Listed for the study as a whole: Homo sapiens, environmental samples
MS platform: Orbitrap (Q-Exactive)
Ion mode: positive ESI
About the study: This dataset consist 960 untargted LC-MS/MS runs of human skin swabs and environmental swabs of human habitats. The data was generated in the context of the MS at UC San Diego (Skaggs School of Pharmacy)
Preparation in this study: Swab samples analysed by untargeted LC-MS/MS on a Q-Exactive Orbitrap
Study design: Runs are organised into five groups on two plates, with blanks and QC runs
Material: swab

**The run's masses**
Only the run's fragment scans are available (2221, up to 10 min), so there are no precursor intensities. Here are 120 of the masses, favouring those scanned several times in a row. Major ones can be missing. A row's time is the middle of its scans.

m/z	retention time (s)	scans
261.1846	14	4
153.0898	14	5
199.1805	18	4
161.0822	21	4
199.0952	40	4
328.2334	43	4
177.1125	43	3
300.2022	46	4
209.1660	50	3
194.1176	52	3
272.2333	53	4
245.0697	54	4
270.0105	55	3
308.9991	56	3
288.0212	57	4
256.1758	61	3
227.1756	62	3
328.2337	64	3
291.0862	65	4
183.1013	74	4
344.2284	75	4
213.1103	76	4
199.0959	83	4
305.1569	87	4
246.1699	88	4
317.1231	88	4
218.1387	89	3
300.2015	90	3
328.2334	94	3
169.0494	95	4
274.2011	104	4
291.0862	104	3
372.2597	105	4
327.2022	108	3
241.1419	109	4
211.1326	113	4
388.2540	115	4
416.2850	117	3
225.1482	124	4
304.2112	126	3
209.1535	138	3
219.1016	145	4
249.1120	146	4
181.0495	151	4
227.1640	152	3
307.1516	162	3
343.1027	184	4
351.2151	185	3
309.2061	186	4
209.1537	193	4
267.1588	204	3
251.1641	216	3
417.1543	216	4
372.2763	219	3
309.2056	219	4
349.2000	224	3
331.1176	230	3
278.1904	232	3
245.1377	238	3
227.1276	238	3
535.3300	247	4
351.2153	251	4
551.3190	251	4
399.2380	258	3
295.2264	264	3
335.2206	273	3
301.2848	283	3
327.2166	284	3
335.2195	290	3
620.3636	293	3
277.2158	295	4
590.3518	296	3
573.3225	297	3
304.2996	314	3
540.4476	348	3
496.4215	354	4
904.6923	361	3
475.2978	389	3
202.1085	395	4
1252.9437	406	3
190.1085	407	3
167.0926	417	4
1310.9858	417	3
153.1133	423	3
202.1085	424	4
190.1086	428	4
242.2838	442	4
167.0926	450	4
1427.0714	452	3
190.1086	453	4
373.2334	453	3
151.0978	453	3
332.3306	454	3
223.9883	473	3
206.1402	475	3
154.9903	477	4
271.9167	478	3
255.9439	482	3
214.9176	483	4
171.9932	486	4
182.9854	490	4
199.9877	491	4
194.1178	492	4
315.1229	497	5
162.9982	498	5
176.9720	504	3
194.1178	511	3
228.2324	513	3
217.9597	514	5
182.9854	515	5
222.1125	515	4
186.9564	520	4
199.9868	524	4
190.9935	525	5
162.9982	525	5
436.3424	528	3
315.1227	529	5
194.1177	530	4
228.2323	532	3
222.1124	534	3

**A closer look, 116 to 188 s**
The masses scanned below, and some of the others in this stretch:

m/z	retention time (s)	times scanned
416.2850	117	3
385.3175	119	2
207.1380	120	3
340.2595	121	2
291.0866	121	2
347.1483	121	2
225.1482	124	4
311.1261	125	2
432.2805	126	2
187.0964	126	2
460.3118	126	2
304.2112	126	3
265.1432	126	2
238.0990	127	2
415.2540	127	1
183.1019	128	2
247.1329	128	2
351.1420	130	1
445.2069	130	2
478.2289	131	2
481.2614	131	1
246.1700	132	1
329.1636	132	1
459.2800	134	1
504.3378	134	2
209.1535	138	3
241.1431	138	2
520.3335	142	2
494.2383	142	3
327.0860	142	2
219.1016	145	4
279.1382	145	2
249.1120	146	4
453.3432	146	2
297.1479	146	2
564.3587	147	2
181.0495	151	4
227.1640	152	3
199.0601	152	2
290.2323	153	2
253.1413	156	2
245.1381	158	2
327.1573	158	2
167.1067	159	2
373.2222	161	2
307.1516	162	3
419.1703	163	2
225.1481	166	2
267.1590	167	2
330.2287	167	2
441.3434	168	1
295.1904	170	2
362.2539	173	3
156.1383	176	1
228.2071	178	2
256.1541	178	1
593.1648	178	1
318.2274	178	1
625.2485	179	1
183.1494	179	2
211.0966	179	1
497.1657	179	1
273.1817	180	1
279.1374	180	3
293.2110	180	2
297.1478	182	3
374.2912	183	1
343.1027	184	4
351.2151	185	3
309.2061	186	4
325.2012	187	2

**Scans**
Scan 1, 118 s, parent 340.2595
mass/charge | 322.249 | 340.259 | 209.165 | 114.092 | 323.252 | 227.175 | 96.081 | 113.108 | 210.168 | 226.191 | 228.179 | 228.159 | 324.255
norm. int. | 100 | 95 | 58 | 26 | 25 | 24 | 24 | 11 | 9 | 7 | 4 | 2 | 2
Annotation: Composition C18H34N3O3+; not identified further. Class: Lactams.
Fragment ions:
  m/z 96.081 C6H10N+
  m/z 113.108 C6H13N2+
  m/z 114.092 C6H12NO+
  m/z 209.165 C12H21N2O+
  m/z 226.191 C12H24N3O+
  m/z 227.175 C12H23N2O2+
  m/z 322.249 C18H32N3O2+ (H2O lost)
  m/z 340.259 C18H34N3O3+ precursor

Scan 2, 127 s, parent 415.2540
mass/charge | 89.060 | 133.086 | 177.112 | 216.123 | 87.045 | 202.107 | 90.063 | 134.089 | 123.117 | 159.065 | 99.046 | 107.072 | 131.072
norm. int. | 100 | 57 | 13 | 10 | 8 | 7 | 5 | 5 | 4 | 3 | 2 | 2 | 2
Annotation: Likely Nonaethylene glycol, OCCOCCOCCOCCOCCOCCOCCOCCOCCO (C18H38O10, [M+H]+).
Fragment ions:
  m/z 87.045 C4H7O2+
  m/z 89.060 C4H9O2+ (piece *CCOCCO)
  m/z 123.117 C9H15+
  m/z 133.086 C6H13O3+ (piece *CCOCCOCCO)
  m/z 177.112 C8H17O4+ (piece *CCOCCOCCOCCO)
Structure candidates for C18H38O10 [M+H]+, most likely first:
  85% Nonaethylene glycol, OCCOCCOCCOCCOCCOCCOCCOCCOCCO
  15% something else

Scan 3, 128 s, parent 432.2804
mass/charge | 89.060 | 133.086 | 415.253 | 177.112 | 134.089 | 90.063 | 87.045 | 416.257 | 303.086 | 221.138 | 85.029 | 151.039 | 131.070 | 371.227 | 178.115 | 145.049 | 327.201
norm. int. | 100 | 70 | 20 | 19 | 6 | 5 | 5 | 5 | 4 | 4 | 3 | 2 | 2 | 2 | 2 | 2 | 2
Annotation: Appears at about the same time as scan 2, and the two masses fit one molecule, C18H38O10, as [M+H]+ there and [M+NH4]+ here. Likely Nonaethylene glycol, OCCOCCOCCOCCOCCOCCOCCOCCOCCO (C18H38O10, [M+NH4]+). Class: Organooxygen compounds.
Fragment ions:
  m/z 87.045 C4H7O2+
  m/z 89.060 C4H9O2+ (piece *CCOCCO)
  m/z 133.086 C6H13O3+ (piece *CCOCCOCCO)
  m/z 177.112 C8H17O4+ (piece *CCOCCOCCOCCO)
  m/z 415.253 C18H39O10+ (NH3 lost)
Structure candidates for C18H38O10 [M+NH4]+, most likely first:
  87% Nonaethylene glycol, OCCOCCOCCOCCOCCOCCOCCOCCOCCO
  13% something else

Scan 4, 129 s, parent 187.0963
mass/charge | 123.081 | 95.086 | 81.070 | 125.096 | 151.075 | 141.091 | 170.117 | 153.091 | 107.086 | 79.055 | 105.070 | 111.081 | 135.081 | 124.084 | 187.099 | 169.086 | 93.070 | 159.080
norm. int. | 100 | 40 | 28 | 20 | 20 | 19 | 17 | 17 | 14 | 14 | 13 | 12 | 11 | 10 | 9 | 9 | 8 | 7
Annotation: C9H15O4+; most likely C9H14O4 as [M+H]+. No structure assigned.
Fragment ions:
  m/z 79.055 C6H7+
  m/z 81.070 C6H9+
  m/z 93.070 C7H9+ (C2H6O4 lost)
  m/z 95.086 C7H11+ (C2H4O4 lost)
  m/z 105.070 C8H9+
  m/z 107.086 C8H11+ (CH4O4 lost)
  m/z 111.081 C7H11O+ (C2H4O3 lost)
  m/z 141.091 C8H13O2+ (CH2O2 lost)
  m/z 151.075 C9H11O2+ (2 H2O lost)
  m/z 169.086 C9H13O3+ (H2O lost)
  m/z 187.099 C9H15O4+ precursor

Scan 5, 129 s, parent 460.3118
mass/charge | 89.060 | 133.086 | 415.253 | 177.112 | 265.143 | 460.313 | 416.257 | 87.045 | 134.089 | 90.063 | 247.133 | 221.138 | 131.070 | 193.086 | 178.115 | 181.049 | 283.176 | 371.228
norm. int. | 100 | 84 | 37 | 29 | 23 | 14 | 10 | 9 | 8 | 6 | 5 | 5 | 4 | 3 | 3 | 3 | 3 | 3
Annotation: [M+NH4]+ of C20H42O10; best candidate, uncertain: PEG-10EO, CCOCCOCCOCCOCCOCCOCCOCCOCCOCCO.
Fragment ions:
  m/z 87.045 C4H7O2+
  m/z 89.060 C4H9O2+
  m/z 133.086 C6H13O3+
  m/z 177.112 C8H17O4+
  m/z 221.138 C10H21O5+
  m/z 247.133 C15H19O3+
  m/z 415.253 C18H39O10+ (C2H7N lost)
  m/z 460.313 C20H46NO10+ precursor
Structure candidates for C20H42O10 [M+NH4]+, most likely first:
  54% PEG-10EO, CCOCCOCCOCCOCCOCCOCCOCCOCCOCCO
  46% something else

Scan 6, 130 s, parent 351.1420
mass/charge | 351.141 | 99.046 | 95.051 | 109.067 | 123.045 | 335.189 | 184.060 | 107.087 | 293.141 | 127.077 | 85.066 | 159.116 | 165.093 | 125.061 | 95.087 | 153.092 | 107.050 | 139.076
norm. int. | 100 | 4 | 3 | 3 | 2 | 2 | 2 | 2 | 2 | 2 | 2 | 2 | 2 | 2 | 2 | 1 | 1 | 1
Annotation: Tentative composition C16H24NaO7+. A better scan would help confirm this.

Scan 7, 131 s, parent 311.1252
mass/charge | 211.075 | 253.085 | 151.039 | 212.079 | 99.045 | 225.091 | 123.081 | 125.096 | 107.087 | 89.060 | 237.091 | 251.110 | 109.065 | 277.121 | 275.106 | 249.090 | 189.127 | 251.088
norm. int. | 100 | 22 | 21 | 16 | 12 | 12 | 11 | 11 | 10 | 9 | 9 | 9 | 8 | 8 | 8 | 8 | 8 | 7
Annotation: Fragments with one fitting formula: 109.065 C7H9O+, 99.045 C5H7O2+, 89.060 C4H9O2+.

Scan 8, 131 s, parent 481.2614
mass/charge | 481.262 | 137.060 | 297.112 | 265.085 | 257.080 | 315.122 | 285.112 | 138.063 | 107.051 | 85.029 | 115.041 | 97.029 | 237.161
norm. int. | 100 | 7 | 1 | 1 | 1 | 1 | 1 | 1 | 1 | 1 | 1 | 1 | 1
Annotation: [M+Na]+ of C20H42O11; best candidate, uncertain: decaethylene glycol, OCCOCCOCCOCCOCCOCCOCCOCCOCCOCCO. Another ion of the same compound would help confirm this.
Fragment ions:
  m/z 85.029 C4H5O2+
  m/z 97.029 C5H5O2+
  m/z 137.060 C8H9O2+
  m/z 481.262 C20H42NaO11+ precursor

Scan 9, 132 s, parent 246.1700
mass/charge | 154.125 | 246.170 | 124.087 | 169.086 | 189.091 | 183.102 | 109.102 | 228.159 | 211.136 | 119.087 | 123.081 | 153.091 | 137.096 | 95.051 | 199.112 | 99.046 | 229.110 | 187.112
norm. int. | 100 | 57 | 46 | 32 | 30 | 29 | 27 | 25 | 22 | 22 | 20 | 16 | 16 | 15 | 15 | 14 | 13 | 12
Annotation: Tentative composition C12H24NO4+.

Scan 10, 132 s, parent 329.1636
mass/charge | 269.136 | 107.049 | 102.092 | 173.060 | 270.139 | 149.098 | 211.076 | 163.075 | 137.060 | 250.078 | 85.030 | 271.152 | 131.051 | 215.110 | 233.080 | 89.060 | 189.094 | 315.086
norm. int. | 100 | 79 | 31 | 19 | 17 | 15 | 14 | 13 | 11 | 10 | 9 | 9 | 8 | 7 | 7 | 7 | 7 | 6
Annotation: Fragments with one fitting formula: 107.049 C7H7O+, 102.092 C5H12NO+, 89.060 C4H9O2+.

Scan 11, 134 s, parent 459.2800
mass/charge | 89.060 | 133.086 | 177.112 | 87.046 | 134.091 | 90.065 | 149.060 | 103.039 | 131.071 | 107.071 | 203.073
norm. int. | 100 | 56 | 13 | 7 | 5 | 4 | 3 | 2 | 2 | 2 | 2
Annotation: Appears at about the same time as scan 8, and the two masses fit one molecule, C20H42O11, as [M+Na]+ there and [M+H]+ here. Formula C20H42O11, ion [M+H]+. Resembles decaethylene glycol (OCCOCCOCCOCCOCCOCCOCCOCCOCCOCCO) but not peak for peak; possibly an isomer.
Fragment ions:
  m/z 89.060 C4H9O2+
  m/z 107.071 C4H11O3+
  m/z 131.071 C6H11O3+
  m/z 133.086 C6H13O3+
  m/z 177.112 C8H17O4+

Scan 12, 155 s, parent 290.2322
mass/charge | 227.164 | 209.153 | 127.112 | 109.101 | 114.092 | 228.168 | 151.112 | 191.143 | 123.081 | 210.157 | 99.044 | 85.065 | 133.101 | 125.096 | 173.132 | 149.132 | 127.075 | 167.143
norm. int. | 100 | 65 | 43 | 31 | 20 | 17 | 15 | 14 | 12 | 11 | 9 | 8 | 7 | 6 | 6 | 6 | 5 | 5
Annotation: Composition C15H32NO4+; not identified further.
Fragment ions:
  m/z 85.065 C5H9O+
  m/z 99.044 C5H7O2+
  m/z 109.101 C8H13+
  m/z 127.075 C7H11O2+
  m/z 127.112 C8H15O+
  m/z 133.101 C10H13+
  m/z 149.132 C11H17+
  m/z 151.112 C10H15O+
  m/z 173.132 C13H17+
  m/z 191.143 C13H19O+
  m/z 209.153 C13H21O2+
  m/z 227.164 C13H23O3+

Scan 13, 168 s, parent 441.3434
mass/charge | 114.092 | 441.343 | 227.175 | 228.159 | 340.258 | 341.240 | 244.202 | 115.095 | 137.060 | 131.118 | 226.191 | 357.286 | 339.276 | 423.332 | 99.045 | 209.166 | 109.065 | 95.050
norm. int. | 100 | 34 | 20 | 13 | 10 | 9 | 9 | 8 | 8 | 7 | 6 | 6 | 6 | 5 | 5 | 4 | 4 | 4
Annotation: Tentative composition C23H45N4O4+.
Fragment ions:
  m/z 95.050 C6H7O+
  m/z 99.045 C5H7O2+
  m/z 109.065 C7H9O+
  m/z 114.092 C6H12NO+
  m/z 131.118 C6H15N2O+
  m/z 137.060 C8H9O2+
  m/z 209.166 C12H21N2O+
  m/z 226.191 C12H24N3O+
  m/z 227.175 C12H23N2O2+
  m/z 228.159 C12H22NO3+
  m/z 244.202 C12H26N3O2+
  m/z 339.276 C18H35N4O2+
  m/z 357.286 C18H37N4O3+ (C5H8O lost)
  m/z 423.332 C23H43N4O3+ (H2O lost)
  m/z 441.343 C23H45N4O4+ precursor

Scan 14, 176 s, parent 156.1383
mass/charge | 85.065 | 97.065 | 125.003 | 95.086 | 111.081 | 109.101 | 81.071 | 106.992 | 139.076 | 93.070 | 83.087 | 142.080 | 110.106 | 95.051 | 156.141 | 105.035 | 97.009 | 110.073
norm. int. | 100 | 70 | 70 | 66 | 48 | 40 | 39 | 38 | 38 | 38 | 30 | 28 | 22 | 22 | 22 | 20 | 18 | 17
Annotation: Composition C9H18NO+; not identified further.
Fragment ions:
  m/z 81.071 C6H9+ (C3H9NO lost)
  m/z 85.065 C5H9O+ (C4H9N lost)
  m/z 93.070 C7H9+
  m/z 95.086 C7H11+ (C2H7NO lost)
  m/z 97.065 C6H9O+ (C3H9N lost)
  m/z 109.101 C8H13+ (CH5NO lost)
  m/z 111.081 C7H11O+ (C2H7N lost)

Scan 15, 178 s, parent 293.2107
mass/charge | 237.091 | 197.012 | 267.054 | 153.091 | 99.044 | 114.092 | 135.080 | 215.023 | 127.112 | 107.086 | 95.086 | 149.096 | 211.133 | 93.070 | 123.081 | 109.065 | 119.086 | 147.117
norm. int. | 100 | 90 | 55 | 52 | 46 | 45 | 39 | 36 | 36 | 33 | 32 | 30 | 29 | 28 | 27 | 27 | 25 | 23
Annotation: C18H29O3+; most likely C18H28O3 as [M+H]+. No structure assigned.
Fragment ions:
  m/z 93.070 C7H9+
  m/z 95.086 C7H11+
  m/z 99.044 C5H7O2+
  m/z 107.086 C8H11+
  m/z 109.065 C7H9O+
  m/z 119.086 C9H11+
  m/z 127.112 C8H15O+
  m/z 147.117 C11H15+
  m/z 149.096 C10H13O+
  m/z 153.091 C9H13O2+
  m/z 211.133 C12H19O3+ (C6H10 lost)

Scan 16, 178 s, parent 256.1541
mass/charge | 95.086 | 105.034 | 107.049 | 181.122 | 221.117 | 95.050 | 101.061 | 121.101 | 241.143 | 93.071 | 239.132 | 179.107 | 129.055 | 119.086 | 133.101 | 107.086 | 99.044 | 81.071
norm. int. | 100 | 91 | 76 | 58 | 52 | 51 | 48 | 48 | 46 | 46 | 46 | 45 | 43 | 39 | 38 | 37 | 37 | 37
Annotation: C13H22NO4+; most likely C13H18O4 as [M+NH4]+. No structure assigned.
Fragment ions:
  m/z 81.071 C6H9+
  m/z 95.050 C6H7O+
  m/z 95.086 C7H11+
  m/z 99.044 C5H7O2+
  m/z 105.034 C7H5O+
  m/z 107.049 C7H7O+
  m/z 107.086 C8H11+
  m/z 119.086 C9H11+
  m/z 121.101 C9H13+
  m/z 129.055 C6H9O3+
  m/z 133.101 C10H13+
  m/z 179.107 C11H15O2+ (C2H7NO2 lost)
  m/z 181.122 C11H17O2+ (C2H5NO2 lost)
  m/z 221.117 C13H17O3+ (H2O + NH3 lost)

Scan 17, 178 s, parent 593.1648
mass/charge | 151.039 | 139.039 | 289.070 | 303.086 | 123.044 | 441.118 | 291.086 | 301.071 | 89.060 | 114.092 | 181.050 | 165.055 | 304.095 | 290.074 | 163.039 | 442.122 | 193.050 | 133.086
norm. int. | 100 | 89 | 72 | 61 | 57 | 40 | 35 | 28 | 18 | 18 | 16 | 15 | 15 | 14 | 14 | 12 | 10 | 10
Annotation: C31H29O12+; most likely C31H28O12 as [M+H]+. No structure assigned. Class: Flavonoids.
Fragment ions:
  m/z 89.060 C4H9O2+
  m/z 123.044 C7H7O2+
  m/z 133.086 C6H13O3+
  m/z 139.039 C7H7O3+
  m/z 151.039 C8H7O3+
  m/z 163.039 C9H7O3+
  m/z 165.055 C9H9O3+
  m/z 181.050 C9H9O4+
  m/z 193.050 C10H9O4+
  m/z 289.070 C15H13O6+
  m/z 291.086 C15H15O6+
  m/z 301.071 C16H13O6+
  m/z 303.086 C16H15O6+
  m/z 304.095 C16H16O6+•
  m/z 441.118 C23H21O9+
Structure candidates for C31H28O12 [M+H]+, most likely first:
  10% 8,8'-Methylenebiscatechin, Oc1ccc(C2Oc3c(Cc4c(O)cc(O)c5c4OC(c4ccc(O)c(O)c4)C(O)C5)c(O)cc(O)c3CC2O)cc1O
  9% Oc1ccc(C2Oc3cc(O)c(Cc4c(O)cc(O)c5c4OC(c4ccc(O)c(O)c4)C(O)C5)c(O)c3CC2O)cc1O
  8% Oc1ccc(C2Oc3cc(O)c(Cc4c(O)cc5c(c4O)CC(O)C(c4ccc(O)c(O)c4)O5)c(O)c3CC2O)cc1O
  73% something else

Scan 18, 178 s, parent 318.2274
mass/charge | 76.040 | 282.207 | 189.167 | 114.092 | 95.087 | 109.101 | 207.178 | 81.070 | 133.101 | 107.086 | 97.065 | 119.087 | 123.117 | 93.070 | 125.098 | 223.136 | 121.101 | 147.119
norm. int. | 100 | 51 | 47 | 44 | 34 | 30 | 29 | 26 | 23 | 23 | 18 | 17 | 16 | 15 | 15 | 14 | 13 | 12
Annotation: C16H32NO5+; most likely C16H31NO5 as [M+H]+. No structure assigned.
Fragment ions:
  m/z 76.040 C2H6NO2+
  m/z 81.070 C6H9+
  m/z 93.070 C7H9+
  m/z 97.065 C6H9O+
  m/z 107.086 C8H11+
  m/z 109.101 C8H13+
  m/z 114.092 C6H12NO+
  m/z 121.101 C9H13+
  m/z 123.117 C9H15+
  m/z 133.101 C10H13+
  m/z 282.207 C16H28NO3+ (2 H2O lost)

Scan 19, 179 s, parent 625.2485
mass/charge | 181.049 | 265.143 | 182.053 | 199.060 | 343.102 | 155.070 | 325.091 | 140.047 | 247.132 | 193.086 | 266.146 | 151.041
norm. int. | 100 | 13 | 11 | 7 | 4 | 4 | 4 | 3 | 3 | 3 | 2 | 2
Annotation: [M+H]+ of C30H40O14; a weak lead is COc1cc(C(=O)OCC2OC(OC3CC4(C)COC(C)(C3)C4(O)C=CC(C)=CC(=O)O)C(O)C(O)C2O)cc(OC)c1O or something close to it.
Fragment ions:
  m/z 155.070 C8H11O3+
  m/z 181.049 C9H9O4+
  m/z 199.060 C9H11O5+
  m/z 265.143 C15H21O4+
  m/z 343.102 C15H19O9+

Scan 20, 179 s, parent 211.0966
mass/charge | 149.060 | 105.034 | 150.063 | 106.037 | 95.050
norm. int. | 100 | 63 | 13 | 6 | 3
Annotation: Likely 2-(2-Hydroxyethoxy)ethyl benzoate, O=C(OCCOCCO)c1ccccc1 (C11H14O4, [M+H]+).
Fragment ions:
  m/z 105.034 C7H5O+ benzoyl
  m/z 149.060 C9H9O2+ (piece *CCOC(=O)c1ccccc1)
Structure candidates for C11H14O4 [M+H]+, most likely first:
  76% 2-(2-Hydroxyethoxy)ethyl benzoate, O=C(OCCOCCO)c1ccccc1
  24% something else

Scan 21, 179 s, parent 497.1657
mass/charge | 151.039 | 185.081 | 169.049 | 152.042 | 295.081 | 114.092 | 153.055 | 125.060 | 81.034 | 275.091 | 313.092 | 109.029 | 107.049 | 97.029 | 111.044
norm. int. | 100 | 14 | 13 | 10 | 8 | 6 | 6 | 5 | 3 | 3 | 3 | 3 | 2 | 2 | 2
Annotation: [M+H]+ of C23H28O12; a weak lead is COc1cc(C(=O)OCC2OC(Oc3cc(OC)c(OC)c(OC)c3)C(O)C(O)C2O)ccc1O or something close to it. Class: Tannins.
Fragment ions:
  m/z 125.060 C7H9O2+
  m/z 151.039 C8H7O3+
  m/z 153.055 C8H9O3+
  m/z 169.049 C8H9O4+
  m/z 185.081 C9H13O4+
  m/z 295.081 C14H15O7+

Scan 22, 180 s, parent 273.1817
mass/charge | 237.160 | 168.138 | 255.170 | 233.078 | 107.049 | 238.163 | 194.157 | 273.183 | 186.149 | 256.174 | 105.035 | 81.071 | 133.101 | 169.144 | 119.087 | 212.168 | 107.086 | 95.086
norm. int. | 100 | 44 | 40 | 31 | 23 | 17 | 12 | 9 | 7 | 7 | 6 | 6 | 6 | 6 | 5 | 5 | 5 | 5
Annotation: Tentative composition C13H25N2O4+.
Fragment ions:
  m/z 95.086 C7H11+
  m/z 107.049 C7H7O+
  m/z 107.086 C8H11+
  m/z 133.101 C10H13+
  m/z 168.138 C10H18NO+
  m/z 186.149 C10H20NO2+ (C3H5NO2 lost)
  m/z 237.160 C13H21N2O2+ (2 H2O lost)
  m/z 255.170 C13H23N2O3+ (H2O lost)
  m/z 273.183 C13H25N2O4+ precursor

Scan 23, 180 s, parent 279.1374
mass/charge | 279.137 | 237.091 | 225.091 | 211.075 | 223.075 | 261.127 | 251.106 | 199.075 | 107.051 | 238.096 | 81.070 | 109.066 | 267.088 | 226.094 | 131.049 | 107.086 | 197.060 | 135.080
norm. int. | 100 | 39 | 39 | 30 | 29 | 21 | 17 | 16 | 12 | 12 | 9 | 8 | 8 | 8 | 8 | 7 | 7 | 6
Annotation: C19H19O2+; most likely C19H18O2 as [M+H]+. No structure assigned.
Fragment ions:
  m/z 81.070 C6H9+
  m/z 107.086 C8H11+
  m/z 131.049 C9H7O+
  m/z 197.060 C13H9O2+ (C6H10 lost)
  m/z 199.075 C13H11O2+ (C6H8 lost)
  m/z 211.075 C14H11O2+ (C5H8 lost)
  m/z 223.075 C15H11O2+ (C4H8 lost)
  m/z 225.091 C15H13O2+ (C4H6 lost)
  m/z 237.091 C16H13O2+ (C3H6 lost)
  m/z 251.106 C17H15O2+ (C2H4 lost)
  m/z 261.127 C19H17O+ (H2O lost)
  m/z 279.137 C19H19O2+ precursor
Structure candidates for C19H18O2 [M+H]+, most likely first:
  21% Oc1ccc2cc1-c1cc(ccc1O)CCC=CC=CC2
  8% Oc1ccc2cc1Oc1ccc(cc1)CCC=CC=CC2
  71% something else

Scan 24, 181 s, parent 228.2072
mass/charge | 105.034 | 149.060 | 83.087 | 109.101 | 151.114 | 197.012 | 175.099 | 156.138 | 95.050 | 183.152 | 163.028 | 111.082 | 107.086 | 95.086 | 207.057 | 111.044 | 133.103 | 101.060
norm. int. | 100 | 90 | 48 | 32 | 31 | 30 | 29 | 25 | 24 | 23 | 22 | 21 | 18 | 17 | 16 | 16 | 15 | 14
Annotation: Tentative composition C12H26N3O+. A better scan would help confirm this. Some main peaks are unassigned, so the spectrum may be mixed.

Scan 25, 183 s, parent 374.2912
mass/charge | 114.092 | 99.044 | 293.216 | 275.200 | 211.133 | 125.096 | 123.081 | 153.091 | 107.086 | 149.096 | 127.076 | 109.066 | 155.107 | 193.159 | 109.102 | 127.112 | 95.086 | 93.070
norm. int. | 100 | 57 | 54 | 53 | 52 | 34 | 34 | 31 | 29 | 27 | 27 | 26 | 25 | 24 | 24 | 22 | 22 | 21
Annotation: Fragments with one fitting formula: 127.112 C8H15O+, 127.076 C7H11O2+, 114.092 C6H12NO+, 109.102 C8H13+, 107.086 C8H11+, 99.044 C5H7O2+, 95.086 C7H11+, 93.070 C7H9+.

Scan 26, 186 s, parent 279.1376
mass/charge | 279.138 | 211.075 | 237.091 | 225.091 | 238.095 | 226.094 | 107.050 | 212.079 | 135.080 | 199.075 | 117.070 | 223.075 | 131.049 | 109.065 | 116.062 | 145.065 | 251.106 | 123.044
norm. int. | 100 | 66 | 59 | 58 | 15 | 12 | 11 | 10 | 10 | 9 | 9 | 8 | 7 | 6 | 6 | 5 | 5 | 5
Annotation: [M+H]+ of C19H18O2; a weak lead is Oc1ccc2cc1Oc1ccc(cc1)CCC=CC=CC2 or something close to it.
Fragment ions:
  m/z 107.050 C7H7O+
  m/z 109.065 C7H9O+
  m/z 117.070 C9H9+
  m/z 123.044 C7H7O2+
  m/z 131.049 C9H7O+
  m/z 145.065 C10H9O+
  m/z 199.075 C13H11O2+ (C6H8 lost)
  m/z 211.075 C14H11O2+ (C5H8 lost)
  m/z 223.075 C15H11O2+ (C4H8 lost)
  m/z 225.091 C15H13O2+ (C4H6 lost)
  m/z 237.091 C16H13O2+ (C3H6 lost)
  m/z 251.106 C17H15O2+ (C2H4 lost)
  m/z 279.138 C19H19O2+ precursor
Structure candidates for C19H18O2 [M+H]+, most likely first:
  41% Oc1ccc2cc1Oc1ccc(cc1)CCC=CC=CC2
  3% Oc1ccc2cc1-c1cc(ccc1O)CCC=CC=CC2
  56% something else

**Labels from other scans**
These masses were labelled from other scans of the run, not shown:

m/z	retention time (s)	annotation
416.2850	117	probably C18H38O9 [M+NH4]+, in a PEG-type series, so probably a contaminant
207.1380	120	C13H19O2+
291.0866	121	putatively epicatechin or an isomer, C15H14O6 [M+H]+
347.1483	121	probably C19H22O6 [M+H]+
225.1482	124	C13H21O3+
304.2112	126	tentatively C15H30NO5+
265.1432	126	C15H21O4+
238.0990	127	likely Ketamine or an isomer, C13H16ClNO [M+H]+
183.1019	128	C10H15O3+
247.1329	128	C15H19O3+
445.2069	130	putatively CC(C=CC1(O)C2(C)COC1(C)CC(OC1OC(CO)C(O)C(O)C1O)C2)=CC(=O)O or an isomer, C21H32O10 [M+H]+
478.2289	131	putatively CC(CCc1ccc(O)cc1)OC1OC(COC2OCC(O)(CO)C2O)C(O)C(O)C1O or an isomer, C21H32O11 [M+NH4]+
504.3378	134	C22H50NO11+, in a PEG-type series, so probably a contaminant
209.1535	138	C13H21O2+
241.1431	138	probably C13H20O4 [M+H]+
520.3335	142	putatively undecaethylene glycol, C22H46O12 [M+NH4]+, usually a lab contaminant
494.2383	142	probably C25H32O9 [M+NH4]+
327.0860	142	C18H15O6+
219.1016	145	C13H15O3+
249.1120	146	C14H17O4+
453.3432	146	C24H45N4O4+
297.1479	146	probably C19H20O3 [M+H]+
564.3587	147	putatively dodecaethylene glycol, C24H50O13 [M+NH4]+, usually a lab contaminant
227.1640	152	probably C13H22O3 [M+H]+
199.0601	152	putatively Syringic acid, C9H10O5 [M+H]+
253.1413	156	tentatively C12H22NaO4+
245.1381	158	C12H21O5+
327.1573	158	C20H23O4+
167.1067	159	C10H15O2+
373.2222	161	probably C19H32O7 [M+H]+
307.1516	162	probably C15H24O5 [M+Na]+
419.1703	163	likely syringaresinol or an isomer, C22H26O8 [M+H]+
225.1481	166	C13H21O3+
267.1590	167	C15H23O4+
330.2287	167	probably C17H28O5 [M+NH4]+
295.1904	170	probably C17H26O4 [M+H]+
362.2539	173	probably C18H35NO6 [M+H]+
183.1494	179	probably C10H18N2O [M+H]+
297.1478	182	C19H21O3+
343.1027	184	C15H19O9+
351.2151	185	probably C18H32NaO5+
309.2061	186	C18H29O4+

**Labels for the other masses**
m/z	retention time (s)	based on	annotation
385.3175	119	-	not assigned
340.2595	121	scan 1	C18H34N3O3+
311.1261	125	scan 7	not assigned
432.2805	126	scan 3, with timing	probably [M+NH4]+ of the molecule that gives 415.2540 (likely Nonaethylene glycol), usually a lab contaminant
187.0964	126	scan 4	probably C9H14O4 [M+H]+
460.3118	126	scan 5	tentatively PEG-10EO, C20H42O10 [M+NH4]+, usually a lab contaminant
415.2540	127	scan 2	likely Nonaethylene glycol, C18H38O10 [M+H]+, usually a lab contaminant
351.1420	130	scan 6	tentatively C16H24NaO7+
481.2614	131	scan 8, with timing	probably [M+Na]+ of the molecule that gives 459.2800 (tentatively decaethylene glycol or an isomer), usually a lab contaminant
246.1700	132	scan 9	tentatively C12H24NO4+
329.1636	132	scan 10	not assigned
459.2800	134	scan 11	tentatively decaethylene glycol or an isomer, C20H42O11 [M+H]+, usually a lab contaminant
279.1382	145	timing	probably [M+H-H2O]+ of the molecule that gives 297.1479 (C19H20O3)
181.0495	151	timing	probably [M+H-H2O]+ of the molecule that gives 199.0601 (putatively Syringic acid)
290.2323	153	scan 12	C15H32NO4+
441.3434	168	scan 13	tentatively C23H45N4O4+
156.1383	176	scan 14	C9H18NO+
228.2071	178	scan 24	tentatively C12H26N3O+ (the spectrum may be mixed)
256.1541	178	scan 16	probably C13H18O4 [M+NH4]+
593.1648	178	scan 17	probably C31H28O12 [M+H]+
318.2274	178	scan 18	probably C16H31NO5 [M+H]+
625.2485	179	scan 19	tentatively COc1cc(C(=O)OCC2OC(OC3CC4(C)COC(C)(C3)C4(O)C=CC(C)=CC(=O)O)C(O)C(O)C2O)cc(OC)c1O or an isomer, C30H40O14 [M+H]+
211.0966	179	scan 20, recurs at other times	likely 2-(2-Hydroxyethoxy)ethyl benzoate, C11H14O4 [M+H]+, usually a lab contaminant (perhaps background, or a peak's tail)
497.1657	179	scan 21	tentatively COc1cc(C(=O)OCC2OC(Oc3cc(OC)c(OC)c(OC)c3)C(O)C(O)C2O)ccc1O or an isomer, C23H28O12 [M+H]+
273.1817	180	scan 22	tentatively C13H25N2O4+
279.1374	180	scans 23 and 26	tentatively Oc1ccc2cc1Oc1ccc(cc1)CCC=CC=CC2 or an isomer, C19H18O2 [M+H]+
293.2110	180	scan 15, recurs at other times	probably C18H28O3 [M+H]+ (perhaps background, or a peak's tail)
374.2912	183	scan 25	not assigned
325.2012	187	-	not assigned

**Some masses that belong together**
- At 127 s, 2 masses probably come from one molecule, likely Nonaethylene glycol (C18H38O10), usually a lab contaminant: 415.2540 [M+H]+ and 432.2805 [M+NH4]+.
- At 134 s, 2 masses probably come from one molecule, tentatively decaethylene glycol or an isomer (C20H42O11), usually a lab contaminant: 459.2800 [M+H]+ and 481.2614 [M+Na]+.
- At 146 s, 2 masses probably come from one molecule, C19H20O3: 297.1479 [M+H]+ and 279.1382 [M+H-H2O]+.
- At 152 s, 2 masses probably come from one molecule, putatively Syringic acid (C9H10O5): 199.0601 [M+H]+ and 181.0495 [M+H-H2O]+.